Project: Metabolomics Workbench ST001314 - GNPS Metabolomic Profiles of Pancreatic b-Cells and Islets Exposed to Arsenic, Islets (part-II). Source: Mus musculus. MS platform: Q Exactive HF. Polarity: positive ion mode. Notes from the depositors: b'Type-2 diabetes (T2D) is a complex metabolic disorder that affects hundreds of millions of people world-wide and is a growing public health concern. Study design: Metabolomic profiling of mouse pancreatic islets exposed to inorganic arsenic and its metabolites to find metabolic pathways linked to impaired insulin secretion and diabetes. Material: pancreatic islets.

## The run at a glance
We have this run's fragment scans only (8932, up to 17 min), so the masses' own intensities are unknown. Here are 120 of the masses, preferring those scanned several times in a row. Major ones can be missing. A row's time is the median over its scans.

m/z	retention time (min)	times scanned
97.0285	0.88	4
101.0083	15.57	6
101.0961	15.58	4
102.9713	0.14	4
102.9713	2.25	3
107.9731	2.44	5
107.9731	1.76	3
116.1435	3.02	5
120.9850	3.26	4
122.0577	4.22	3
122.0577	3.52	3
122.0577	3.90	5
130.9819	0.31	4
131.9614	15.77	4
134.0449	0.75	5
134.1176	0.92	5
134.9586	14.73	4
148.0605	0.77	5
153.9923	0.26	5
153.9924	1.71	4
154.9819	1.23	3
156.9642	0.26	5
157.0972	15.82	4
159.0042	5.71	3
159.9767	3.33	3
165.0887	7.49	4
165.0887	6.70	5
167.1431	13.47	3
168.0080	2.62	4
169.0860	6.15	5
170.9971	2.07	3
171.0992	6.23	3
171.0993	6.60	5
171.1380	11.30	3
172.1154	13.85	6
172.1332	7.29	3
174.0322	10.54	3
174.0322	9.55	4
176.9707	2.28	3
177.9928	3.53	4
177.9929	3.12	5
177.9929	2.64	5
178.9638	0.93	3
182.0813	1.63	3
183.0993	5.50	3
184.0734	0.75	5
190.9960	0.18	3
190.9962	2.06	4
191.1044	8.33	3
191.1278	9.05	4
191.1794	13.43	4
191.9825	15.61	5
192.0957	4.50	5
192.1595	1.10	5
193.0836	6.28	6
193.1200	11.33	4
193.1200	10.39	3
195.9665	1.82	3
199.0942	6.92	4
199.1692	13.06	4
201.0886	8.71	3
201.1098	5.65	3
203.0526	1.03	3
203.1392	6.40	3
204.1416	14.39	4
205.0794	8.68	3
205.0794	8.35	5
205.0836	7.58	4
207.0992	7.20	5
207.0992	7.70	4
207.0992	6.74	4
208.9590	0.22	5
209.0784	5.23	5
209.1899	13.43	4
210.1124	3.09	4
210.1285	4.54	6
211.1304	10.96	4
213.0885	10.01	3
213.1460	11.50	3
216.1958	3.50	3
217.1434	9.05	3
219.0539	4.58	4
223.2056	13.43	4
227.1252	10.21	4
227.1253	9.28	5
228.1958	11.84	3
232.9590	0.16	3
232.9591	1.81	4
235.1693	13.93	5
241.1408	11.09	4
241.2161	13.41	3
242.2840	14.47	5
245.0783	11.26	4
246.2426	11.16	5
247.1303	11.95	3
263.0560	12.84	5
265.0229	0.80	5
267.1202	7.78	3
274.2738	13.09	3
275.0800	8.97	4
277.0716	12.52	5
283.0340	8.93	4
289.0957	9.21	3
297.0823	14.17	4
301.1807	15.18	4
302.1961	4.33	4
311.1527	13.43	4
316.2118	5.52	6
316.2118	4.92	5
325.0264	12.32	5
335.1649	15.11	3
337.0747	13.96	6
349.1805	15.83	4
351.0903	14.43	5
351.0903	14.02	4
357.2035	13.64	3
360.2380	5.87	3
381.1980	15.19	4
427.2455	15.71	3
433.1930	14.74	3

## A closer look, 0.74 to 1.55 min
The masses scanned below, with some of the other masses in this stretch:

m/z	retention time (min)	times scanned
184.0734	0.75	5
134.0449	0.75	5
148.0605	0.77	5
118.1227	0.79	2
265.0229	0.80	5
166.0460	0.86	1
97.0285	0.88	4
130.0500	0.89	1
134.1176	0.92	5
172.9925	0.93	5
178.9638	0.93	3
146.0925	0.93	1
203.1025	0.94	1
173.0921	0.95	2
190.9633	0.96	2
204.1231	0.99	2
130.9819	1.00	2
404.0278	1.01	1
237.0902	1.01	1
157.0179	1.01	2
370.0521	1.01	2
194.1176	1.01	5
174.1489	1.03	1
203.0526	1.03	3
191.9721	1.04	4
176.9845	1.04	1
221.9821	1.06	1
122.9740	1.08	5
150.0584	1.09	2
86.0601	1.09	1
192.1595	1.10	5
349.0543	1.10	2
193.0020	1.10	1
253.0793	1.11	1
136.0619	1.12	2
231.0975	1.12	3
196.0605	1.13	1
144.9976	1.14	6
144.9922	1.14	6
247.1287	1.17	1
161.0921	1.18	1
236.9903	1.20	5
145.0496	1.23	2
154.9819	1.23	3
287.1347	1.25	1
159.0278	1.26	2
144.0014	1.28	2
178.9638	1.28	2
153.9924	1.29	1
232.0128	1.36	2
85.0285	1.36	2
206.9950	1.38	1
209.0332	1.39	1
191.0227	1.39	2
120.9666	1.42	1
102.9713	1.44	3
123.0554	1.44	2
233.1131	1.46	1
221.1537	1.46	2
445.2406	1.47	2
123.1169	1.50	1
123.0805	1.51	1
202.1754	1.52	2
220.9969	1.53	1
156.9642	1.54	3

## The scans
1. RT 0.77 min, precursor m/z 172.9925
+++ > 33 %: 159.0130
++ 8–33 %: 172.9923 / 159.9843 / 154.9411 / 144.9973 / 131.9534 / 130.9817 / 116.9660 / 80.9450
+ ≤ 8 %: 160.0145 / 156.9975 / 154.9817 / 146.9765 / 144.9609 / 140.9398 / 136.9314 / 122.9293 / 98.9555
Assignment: Reads as inorganic or metal-containing ion.

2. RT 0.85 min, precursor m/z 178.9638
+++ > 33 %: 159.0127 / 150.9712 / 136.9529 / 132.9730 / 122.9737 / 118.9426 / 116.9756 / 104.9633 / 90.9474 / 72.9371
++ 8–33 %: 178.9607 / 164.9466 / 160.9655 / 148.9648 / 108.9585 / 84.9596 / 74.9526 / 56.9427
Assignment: Reads as inorganic or metal-containing ion.

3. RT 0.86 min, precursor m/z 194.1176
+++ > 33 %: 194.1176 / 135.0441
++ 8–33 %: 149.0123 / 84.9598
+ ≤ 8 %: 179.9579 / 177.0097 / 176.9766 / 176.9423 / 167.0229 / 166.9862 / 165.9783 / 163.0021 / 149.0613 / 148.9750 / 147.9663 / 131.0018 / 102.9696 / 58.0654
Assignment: C11H16NO2+; most likely C11H15NO2 as [M+H]+. No structure assigned. This scan alone may not settle the call.
Chance of each structure for C11H15NO2 [M+H]+:
  1,3-Benzodioxolylbutanamine, CCC(N)Cc1ccc2c(c1)OCO2 0.07
  CNC(C)Cc1cccc(C(=O)O)c1 (in silico) 0.03
  something else 0.90
Fragment ions:
  58.0654: C3H8N+
  135.0441: C8H7O2+ loss of C3H9N
  194.1176: precursor

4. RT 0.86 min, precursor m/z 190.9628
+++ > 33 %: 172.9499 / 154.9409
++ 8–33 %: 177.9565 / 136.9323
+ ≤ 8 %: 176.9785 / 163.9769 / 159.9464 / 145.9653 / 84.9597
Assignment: Reads as inorganic or metal-containing ion.

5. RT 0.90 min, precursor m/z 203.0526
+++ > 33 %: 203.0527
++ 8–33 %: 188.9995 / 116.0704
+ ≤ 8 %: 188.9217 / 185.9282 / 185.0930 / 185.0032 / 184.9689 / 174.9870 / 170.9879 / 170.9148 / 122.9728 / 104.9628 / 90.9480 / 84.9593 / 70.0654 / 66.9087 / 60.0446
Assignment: Ion formula C6H12NaO6+; adduct and structure open. This scan alone may not settle the call.

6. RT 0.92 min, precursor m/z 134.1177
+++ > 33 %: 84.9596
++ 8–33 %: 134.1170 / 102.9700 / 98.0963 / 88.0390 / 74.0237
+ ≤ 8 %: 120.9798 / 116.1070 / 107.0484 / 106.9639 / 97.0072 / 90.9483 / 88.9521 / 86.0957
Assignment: C6H16NO2+; most likely C6H15NO2 as [M+H]+. No structure assigned. Much of the strong signal is not assigned to this ion.

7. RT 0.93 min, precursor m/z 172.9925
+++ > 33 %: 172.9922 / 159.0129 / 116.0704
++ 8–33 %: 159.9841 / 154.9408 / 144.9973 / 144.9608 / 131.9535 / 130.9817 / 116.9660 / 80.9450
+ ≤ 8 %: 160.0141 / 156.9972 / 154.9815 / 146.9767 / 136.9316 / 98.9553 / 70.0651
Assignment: Reads as inorganic or metal-containing ion.

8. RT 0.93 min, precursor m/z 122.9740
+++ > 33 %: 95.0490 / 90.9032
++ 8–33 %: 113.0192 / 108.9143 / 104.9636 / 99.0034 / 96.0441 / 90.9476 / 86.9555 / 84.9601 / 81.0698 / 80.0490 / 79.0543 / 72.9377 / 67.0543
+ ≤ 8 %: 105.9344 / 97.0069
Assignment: Mass differences fit CH4O to 90.9476.

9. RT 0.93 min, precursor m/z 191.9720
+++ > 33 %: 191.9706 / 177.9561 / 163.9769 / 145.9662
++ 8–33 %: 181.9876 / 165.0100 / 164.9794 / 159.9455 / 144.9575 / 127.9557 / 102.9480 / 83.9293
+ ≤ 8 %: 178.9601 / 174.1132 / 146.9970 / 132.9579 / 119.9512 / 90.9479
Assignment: Reads as inorganic or metal-containing ion.

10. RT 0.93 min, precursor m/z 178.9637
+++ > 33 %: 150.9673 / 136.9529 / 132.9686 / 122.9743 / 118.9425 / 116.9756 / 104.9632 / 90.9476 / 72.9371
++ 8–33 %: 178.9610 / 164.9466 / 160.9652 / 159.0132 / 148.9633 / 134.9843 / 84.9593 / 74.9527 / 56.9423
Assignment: Reads as inorganic or metal-containing ion.

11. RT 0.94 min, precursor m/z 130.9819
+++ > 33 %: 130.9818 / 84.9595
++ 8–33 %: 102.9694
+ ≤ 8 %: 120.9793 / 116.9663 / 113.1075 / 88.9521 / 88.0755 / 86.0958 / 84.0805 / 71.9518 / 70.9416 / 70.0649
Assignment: Reads as inorganic or metal-containing ion.

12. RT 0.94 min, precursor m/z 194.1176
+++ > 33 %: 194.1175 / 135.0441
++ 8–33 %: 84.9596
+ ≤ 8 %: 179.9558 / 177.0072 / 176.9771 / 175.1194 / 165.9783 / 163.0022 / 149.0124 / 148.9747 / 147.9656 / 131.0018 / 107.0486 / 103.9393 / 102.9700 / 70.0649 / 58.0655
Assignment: C11H16NO2+; most likely C11H15NO2 as [M+H]+. No structure assigned. This scan alone may not settle the call.
Fragment ions:
  58.0655: C3H8N+
  70.0649: C4H8N+
  107.0486: C7H7O+ loss of C4H9NO
  135.0441: C8H7O2+ loss of C3H9N
  194.1175: precursor

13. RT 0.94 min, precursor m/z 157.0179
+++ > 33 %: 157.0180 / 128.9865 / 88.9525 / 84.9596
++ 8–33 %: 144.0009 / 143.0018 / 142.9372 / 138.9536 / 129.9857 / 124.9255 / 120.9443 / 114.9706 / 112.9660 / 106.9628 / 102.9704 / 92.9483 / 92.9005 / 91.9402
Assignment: Reads as inorganic or metal-containing ion.

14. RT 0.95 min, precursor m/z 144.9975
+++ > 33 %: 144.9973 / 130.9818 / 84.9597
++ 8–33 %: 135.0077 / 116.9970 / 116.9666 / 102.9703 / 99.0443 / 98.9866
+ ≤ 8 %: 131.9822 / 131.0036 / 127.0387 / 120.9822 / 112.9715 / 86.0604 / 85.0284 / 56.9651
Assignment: Reads as inorganic or metal-containing ion.

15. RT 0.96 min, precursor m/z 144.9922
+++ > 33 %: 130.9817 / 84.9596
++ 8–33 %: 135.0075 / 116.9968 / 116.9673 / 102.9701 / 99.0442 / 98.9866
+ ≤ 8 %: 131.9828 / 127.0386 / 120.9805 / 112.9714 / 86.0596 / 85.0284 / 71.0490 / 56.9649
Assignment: Reads as inorganic or metal-containing ion.

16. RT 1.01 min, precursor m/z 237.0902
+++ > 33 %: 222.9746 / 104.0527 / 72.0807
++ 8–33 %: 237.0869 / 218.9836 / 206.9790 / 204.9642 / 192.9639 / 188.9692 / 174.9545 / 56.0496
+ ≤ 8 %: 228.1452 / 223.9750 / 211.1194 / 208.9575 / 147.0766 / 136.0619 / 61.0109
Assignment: C8H17N2O4S+; most likely C8H16N2O4S as [M+H]+. No structure assigned.
Chance of each structure for C8H16N2O4S [M+H]+:
  CSCCC(N)C(=O)NC(CO)C(=O)O 0.49
  something else 0.51
Fragment ions:
  56.0496: C3H6N+
  61.0109: C2H5S+
  72.0807: C4H10N+
  104.0527: C4H10NS+
  147.0766: C5H11N2O3+ loss of C3H6OS

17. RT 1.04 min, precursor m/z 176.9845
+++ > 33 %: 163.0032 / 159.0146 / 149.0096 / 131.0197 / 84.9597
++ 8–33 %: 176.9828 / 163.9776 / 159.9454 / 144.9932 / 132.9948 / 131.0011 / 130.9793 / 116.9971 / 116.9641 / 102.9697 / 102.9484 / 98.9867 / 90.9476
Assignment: Reads as inorganic or metal-containing ion.

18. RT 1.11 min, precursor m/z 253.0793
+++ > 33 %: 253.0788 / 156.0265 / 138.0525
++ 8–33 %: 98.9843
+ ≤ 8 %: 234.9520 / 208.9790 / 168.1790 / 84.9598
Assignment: C9H14N2NaO5+; most likely C9H14N2O5 as [M+Na]+. No structure assigned.
Chance of each structure for C9H14N2O5 [M+Na]+:
  Aspartyl-proline, NC(CC(=O)O)C(=O)N1CCCC1C(=O)O 0.24
  H-Pro-Asp-OH, O=C(O)CC(NC(=O)C1CCCN1)C(=O)O 0.04
  something else 0.72
Fragment ions:
  138.0525: C5H9NNaO2+
  156.0265: C4H7NNaO4+ loss of C5H7NO
  253.0788: precursor

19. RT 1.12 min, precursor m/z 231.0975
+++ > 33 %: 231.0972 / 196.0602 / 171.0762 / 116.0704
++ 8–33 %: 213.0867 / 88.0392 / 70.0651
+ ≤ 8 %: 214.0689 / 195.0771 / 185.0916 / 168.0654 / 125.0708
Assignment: Comes out with scan 18, and together they fit one molecule, C9H14N2O5, as [M+Na]+ there and [M+H]+ here. Likely Aspartyl-proline, NC(CC(=O)O)C(=O)N1CCCC1C(=O)O or a close isomer (C9H14N2O5, [M+H]+).
Fragment ions:
  70.0651: C4H8N+
  88.0392: C3H6NO2+
  116.0704: C5H10NO2+
  125.0708: C6H9N2O+
  171.0762: C7H11N2O3+ loss of C2H4O2
  185.0916: C8H13N2O3+ loss of CH2O2
  195.0771: C9H11N2O3+ loss of 2 H2O
  196.0602: C9H10NO4+ loss of H2O + NH3
  213.0867: C9H13N2O4+ loss of H2O
  231.0972: precursor

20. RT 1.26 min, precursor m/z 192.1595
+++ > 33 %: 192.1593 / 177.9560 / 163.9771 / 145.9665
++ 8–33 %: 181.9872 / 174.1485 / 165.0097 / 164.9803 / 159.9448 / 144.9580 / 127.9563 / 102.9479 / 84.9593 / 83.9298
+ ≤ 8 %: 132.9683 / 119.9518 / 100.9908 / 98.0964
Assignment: Ion formula C9H22NO3+; adduct and structure open. Much of the strong signal is not assigned to this ion.

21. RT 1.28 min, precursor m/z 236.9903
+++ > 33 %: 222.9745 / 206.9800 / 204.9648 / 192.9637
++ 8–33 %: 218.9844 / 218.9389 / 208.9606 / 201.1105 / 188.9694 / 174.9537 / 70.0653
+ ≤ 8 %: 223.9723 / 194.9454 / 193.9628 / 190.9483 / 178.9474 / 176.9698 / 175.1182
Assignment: Reads as inorganic or metal-containing ion.

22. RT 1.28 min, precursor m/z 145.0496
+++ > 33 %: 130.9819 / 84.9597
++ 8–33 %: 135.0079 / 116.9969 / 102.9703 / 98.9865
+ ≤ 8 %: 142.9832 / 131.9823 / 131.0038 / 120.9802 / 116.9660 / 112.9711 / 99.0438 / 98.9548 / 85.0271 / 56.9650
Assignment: Best ion formula, uncertain: C6H9O4+. Much of the strong signal is not assigned to this ion.

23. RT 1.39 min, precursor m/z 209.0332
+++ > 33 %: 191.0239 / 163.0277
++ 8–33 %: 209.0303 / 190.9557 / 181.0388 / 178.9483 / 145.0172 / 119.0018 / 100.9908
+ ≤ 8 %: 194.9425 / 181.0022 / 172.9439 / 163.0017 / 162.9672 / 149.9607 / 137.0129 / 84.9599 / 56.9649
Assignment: Candidate ion formulas, none certain: C8H11NaO3P+ 0.08. Mass differences fit CO to 181.0388, CH2O2 to 163.0277, CH2O2 + H2O to 145.0172.

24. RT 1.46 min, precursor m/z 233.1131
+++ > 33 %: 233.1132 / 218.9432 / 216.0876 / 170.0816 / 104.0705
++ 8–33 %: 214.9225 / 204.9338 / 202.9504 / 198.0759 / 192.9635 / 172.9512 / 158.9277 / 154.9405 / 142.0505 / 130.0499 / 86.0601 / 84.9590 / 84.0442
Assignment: C9H17N2O5+; most likely C9H16N2O5 as [M+H]+. No structure assigned.

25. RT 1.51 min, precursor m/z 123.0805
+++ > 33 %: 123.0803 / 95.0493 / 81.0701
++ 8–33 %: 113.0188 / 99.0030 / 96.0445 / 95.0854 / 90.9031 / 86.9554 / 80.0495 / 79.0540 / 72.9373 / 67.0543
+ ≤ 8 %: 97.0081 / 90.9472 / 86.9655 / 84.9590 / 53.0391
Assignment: C8H11O+; most likely C8H10O as [M+H]+. No structure assigned.
Chance of each structure for C8H10O [M+H]+:
  4-Ethylphenol, CCc1ccc(O)cc1 0.24
  2-Ethylphenol, CCc1ccccc1O 0.15
  Ethyl phenyl ether, CCOc1ccccc1 0.08
  3-Ethylphenol, CCc1cccc(O)c1 0.08
  something else 0.45
Fragment ions:
  53.0391: C4H5+ loss of C4H6O
  67.0543: C5H7+ loss of C3H4O
  79.0540: C6H7+ loss of C2H4O
  81.0701: C6H9+ loss of C2H2O
  95.0493: C6H7O+ loss of C2H4
  95.0854: C7H11+ loss of CO
  123.0803: precursor

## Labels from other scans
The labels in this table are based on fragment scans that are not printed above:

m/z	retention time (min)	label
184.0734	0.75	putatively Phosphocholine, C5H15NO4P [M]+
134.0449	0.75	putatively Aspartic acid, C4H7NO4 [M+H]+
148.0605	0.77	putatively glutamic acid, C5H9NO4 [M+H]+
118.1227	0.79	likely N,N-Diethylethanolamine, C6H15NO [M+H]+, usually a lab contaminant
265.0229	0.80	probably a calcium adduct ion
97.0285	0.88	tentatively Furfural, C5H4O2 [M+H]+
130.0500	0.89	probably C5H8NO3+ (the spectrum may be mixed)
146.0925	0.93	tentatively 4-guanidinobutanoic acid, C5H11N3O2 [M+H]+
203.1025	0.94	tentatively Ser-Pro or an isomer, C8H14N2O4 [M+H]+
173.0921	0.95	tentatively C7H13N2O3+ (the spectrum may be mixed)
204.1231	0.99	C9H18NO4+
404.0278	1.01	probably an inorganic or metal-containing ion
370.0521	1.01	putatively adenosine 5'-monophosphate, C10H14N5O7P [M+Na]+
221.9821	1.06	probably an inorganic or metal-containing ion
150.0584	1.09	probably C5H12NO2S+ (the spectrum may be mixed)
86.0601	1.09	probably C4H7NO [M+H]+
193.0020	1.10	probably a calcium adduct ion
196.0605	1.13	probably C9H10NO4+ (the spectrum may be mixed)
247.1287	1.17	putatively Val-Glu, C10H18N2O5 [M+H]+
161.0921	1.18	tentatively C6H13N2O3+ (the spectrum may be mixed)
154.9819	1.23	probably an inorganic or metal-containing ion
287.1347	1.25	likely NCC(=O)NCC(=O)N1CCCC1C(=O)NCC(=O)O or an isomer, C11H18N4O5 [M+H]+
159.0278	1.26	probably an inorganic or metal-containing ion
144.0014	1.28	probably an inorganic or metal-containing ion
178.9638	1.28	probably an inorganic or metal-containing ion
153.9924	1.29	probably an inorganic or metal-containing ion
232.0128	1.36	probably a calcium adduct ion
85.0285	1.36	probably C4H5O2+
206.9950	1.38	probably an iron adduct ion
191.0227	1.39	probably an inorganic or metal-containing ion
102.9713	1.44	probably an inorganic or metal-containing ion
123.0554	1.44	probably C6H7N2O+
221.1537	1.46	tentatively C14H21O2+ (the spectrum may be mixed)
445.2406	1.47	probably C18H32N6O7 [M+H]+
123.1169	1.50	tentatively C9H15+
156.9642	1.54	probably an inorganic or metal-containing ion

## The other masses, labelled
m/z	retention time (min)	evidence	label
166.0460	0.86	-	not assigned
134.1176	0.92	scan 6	probably C6H15NO2 [M+H]+ (the spectrum may be mixed)
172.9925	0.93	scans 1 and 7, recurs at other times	probably an inorganic or metal-containing ion (perhaps background, or a peak's tail)
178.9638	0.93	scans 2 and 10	probably an inorganic or metal-containing ion
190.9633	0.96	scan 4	probably an inorganic or metal-containing ion
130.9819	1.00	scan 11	probably an inorganic or metal-containing ion
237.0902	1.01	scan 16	probably C8H16N2O4S [M+H]+
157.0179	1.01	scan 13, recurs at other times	probably an inorganic or metal-containing ion (perhaps background, or a peak's tail)
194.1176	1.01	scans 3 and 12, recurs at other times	probably C11H15NO2 [M+H]+ (perhaps background, or a peak's tail)
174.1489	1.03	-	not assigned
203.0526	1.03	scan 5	probably C6H12NaO6+
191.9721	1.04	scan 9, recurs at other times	probably an inorganic or metal-containing ion (perhaps background, or a peak's tail)
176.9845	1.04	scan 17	probably an inorganic or metal-containing ion
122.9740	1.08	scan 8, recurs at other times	not assigned (perhaps background, or a peak's tail)
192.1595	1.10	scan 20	probably C9H22NO3+ (the spectrum may be mixed)
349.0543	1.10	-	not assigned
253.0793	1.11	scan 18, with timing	probably [M+Na]+ of the molecule that gives 231.0975 (likely Aspartyl-proline or an isomer)
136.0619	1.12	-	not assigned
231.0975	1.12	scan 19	likely Aspartyl-proline or an isomer, C9H14N2O5 [M+H]+
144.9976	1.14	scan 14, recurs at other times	probably an inorganic or metal-containing ion (perhaps background, or a peak's tail)
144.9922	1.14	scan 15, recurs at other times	probably an inorganic or metal-containing ion (perhaps background, or a peak's tail)
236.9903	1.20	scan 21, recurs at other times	probably an inorganic or metal-containing ion (perhaps background, or a peak's tail)
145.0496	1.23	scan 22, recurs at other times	tentatively C6H9O4+ (the spectrum may be mixed) (perhaps background, or a peak's tail)
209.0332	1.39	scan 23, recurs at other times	not assigned (perhaps background, or a peak's tail)
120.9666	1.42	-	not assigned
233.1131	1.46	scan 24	probably C9H16N2O5 [M+H]+
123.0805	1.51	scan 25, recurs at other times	probably C8H10O [M+H]+ (perhaps background, or a peak's tail)
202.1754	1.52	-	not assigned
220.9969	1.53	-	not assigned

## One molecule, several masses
- At 1.12 min, 2 masses probably come from one molecule, likely Aspartyl-proline or an isomer (C9H14N2O5): 231.0975 [M+H]+ and 253.0793 [M+Na]+.